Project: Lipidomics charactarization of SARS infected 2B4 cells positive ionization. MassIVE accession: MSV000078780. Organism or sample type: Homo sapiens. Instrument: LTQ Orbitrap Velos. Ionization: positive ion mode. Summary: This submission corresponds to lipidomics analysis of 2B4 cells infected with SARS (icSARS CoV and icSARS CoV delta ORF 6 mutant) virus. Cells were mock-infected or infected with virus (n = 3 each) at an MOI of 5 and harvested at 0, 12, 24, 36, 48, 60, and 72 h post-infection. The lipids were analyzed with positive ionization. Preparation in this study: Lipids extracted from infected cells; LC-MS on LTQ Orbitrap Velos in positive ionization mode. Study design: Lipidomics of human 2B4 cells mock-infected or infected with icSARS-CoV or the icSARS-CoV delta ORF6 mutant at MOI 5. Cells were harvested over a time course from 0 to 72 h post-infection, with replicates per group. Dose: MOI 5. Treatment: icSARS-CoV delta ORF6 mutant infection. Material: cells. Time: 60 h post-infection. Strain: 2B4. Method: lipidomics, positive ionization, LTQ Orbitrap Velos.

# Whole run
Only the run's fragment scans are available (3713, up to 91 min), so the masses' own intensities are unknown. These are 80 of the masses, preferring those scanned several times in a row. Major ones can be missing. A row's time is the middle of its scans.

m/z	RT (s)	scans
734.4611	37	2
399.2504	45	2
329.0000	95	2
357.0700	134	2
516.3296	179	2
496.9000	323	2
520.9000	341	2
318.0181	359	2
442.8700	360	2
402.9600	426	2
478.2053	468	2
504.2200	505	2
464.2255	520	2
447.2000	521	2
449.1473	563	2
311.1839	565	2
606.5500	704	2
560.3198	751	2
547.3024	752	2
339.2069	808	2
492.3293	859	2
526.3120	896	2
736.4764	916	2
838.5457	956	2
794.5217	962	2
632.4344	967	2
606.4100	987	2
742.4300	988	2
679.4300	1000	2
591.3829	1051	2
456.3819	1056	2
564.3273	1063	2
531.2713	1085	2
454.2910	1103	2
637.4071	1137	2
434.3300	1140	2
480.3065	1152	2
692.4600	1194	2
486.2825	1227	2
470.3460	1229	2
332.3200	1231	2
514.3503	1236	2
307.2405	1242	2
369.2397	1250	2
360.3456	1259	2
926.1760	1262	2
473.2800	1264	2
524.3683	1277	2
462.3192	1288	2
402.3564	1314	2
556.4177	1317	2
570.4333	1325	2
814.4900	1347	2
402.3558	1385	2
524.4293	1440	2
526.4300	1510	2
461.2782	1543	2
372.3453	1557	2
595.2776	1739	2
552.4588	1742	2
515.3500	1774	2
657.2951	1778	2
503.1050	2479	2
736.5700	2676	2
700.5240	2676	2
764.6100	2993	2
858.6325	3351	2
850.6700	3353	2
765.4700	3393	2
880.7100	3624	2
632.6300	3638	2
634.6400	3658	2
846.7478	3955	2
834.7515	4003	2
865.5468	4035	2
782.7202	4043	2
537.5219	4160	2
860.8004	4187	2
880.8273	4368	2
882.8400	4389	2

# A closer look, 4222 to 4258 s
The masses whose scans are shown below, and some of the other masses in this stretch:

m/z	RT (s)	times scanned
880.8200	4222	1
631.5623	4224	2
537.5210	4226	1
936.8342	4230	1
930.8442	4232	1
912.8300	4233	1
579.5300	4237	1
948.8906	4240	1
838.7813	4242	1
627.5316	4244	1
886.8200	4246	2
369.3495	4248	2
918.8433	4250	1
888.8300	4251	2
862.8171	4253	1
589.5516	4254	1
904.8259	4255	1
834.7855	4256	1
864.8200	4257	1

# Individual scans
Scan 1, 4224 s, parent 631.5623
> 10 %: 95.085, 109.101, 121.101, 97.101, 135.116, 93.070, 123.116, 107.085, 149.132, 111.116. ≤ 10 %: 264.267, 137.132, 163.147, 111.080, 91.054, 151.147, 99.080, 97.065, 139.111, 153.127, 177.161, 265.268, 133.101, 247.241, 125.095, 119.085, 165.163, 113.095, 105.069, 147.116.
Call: Ion formula probably C41H75O4+.
Peaks:
- 91.054 = C7H7+
- 93.070 = C7H9+
- 95.085 = C7H11+
- 97.101 = C7H13+
- 107.085 = C8H11+
- 109.101 = C8H13+
- 111.080 = C7H11O+
- 111.116 = C8H15+
- 121.101 = C9H13+
- 123.116 = C9H15+
- 135.116 = C10H15+
- 137.132 = C10H17+
- 149.132 = C11H17+
- 151.147 = C11H19+
- 163.147 = C12H19+

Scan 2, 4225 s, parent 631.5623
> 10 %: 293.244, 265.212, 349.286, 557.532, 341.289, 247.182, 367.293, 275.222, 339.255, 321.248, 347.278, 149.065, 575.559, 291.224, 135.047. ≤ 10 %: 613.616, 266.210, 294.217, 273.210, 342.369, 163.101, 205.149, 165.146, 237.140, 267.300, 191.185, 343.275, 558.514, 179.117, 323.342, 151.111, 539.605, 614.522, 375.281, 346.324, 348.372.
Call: The ion is C41H75O4+. This scan alone may not settle the call. Some main peaks are unassigned, so the spectrum may be mixed.

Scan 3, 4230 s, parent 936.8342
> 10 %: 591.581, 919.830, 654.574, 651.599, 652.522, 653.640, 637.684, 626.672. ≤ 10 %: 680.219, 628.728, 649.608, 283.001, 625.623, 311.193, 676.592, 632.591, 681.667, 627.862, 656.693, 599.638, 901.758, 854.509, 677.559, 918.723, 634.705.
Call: Ion formula probably C61H110NO5+.

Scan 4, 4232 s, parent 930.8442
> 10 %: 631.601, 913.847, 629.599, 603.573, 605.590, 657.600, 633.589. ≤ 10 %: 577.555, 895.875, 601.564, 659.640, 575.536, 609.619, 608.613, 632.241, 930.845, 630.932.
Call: Likely formula C59H108O6 ([M+NH4]+, ion C59H112NO6+).

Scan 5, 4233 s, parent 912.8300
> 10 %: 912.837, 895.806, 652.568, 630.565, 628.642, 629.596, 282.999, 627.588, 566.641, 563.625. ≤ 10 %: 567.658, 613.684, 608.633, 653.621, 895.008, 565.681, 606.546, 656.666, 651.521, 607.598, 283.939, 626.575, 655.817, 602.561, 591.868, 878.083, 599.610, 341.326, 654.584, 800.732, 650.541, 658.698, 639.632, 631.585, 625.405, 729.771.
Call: Ion formula probably C59H110NO5+. This scan alone may not settle the call.

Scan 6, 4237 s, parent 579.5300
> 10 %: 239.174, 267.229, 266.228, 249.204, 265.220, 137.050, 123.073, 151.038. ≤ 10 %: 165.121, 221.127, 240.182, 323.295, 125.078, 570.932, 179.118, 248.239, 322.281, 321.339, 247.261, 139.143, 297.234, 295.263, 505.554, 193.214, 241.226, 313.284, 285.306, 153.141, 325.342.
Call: Ion formula probably C37H71O4+. This scan alone may not settle the call.

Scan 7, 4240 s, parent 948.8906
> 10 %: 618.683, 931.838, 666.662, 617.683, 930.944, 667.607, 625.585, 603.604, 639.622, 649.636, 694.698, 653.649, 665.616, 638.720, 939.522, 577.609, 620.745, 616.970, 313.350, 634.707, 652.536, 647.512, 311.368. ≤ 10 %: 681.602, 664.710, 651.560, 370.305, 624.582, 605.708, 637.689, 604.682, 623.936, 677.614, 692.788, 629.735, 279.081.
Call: Ion formula probably C60H118NO6+.

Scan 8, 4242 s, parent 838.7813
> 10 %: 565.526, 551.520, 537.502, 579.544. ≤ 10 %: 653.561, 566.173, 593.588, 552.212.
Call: The ion is C52H104NO6+. This scan alone may not settle the call.

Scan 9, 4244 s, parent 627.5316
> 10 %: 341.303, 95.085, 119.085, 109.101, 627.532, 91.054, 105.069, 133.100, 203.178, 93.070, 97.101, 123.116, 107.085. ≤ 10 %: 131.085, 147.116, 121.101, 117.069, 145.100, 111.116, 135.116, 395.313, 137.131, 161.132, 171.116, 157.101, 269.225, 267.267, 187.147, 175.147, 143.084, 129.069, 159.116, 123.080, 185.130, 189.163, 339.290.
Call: Likely formula C41H72O5 ([M+H-H2O]+, ion C41H71O4+). Class: Glycerolipids.
Peaks:
- 91.054 = C7H7+
- 93.070 = C7H9+
- 95.085 = C7H11+
- 97.101 = C7H13+
- 105.069 = C8H9+
- 107.085 = C8H11+
- 109.101 = C8H13+
- 111.116 = C8H15+
- 117.069 = C9H9+
- 119.085 = C9H11+
- 121.101 = C9H13+
- 123.116 = C9H15+
- 131.085 = C10H11+
- 133.100 = C10H13+
- 135.116 = C10H15+
- 137.131 = C10H17+
- 145.100 = C11H13+
- 147.116 = C11H15+
- 157.101 = C12H13+
- 161.132 = C12H17+
- 171.116 = C13H15+
- 175.147 = C13H19+
- 187.147 = C14H19+
- 203.178 = C15H23+
- 267.267 = C18H35O+
- 269.225 = C20H29+
- 341.303 = C21H41O3+
- 395.313 = C24H43O4+
- 627.532 = C41H71O4+ (precursor)

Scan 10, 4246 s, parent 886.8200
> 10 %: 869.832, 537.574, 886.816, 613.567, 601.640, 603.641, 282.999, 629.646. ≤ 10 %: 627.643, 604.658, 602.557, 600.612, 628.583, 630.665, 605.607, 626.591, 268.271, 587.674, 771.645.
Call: Ion formula probably C57H108NO5+. This scan alone may not settle the call.

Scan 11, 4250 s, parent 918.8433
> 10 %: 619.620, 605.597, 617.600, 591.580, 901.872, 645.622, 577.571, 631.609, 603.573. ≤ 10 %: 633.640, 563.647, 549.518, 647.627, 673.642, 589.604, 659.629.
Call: Ion formula probably C58H112NO6+. This scan alone may not settle the call.

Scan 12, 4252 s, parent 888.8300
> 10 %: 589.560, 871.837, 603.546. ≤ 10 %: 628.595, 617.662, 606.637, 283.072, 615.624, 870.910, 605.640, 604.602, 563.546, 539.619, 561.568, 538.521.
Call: Ion formula probably C57H110NO5+. This scan alone may not settle the call.

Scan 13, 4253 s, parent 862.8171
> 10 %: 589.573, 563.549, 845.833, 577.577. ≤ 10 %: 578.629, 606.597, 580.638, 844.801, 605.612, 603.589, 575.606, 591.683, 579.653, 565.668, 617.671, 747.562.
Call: Ion formula probably C55H108NO5+. This scan alone may not settle the call.

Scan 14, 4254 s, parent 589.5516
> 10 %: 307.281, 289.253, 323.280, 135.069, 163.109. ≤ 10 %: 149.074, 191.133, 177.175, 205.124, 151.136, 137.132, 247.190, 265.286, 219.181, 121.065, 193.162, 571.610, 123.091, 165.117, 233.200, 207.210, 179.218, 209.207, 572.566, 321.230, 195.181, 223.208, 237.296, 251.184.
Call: Ion formula probably C39H73O3+. This scan alone may not settle the call. Some main peaks are unassigned, so the spectrum may be mixed.

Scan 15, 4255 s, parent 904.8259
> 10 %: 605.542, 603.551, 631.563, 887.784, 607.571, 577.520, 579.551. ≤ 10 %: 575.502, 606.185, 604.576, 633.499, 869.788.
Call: Ion formula probably C57H110NO6+. This scan alone may not settle the call.

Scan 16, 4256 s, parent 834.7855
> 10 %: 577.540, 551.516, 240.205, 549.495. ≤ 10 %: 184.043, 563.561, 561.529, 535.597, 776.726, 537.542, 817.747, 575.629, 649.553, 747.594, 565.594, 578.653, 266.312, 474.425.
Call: Ion formula probably C53H104NO5+.

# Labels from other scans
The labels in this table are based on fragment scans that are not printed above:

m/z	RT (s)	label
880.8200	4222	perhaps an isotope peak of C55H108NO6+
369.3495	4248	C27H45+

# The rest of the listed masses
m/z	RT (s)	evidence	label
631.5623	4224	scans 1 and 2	tentatively C41H75O4+
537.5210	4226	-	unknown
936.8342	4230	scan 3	tentatively C61H110NO5+
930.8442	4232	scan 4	probably C59H108O6 [M+NH4]+
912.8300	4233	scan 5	tentatively C59H110NO5+
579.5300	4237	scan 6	tentatively C37H71O4+
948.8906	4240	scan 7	tentatively C60H118NO6+
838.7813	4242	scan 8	probably C52H104NO6+
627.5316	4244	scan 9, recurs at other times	probably C41H72O5 [M+H-H2O]+ (perhaps background, or a peak's tail)
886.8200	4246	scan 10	tentatively C57H108NO5+
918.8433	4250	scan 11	tentatively C58H112NO6+
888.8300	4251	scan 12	tentatively C57H110NO5+
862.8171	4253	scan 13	tentatively C55H108NO5+
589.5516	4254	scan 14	tentatively C39H73O3+ (the spectrum may be mixed)
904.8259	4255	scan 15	tentatively C57H110NO6+
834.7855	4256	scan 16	tentatively C53H104NO5+
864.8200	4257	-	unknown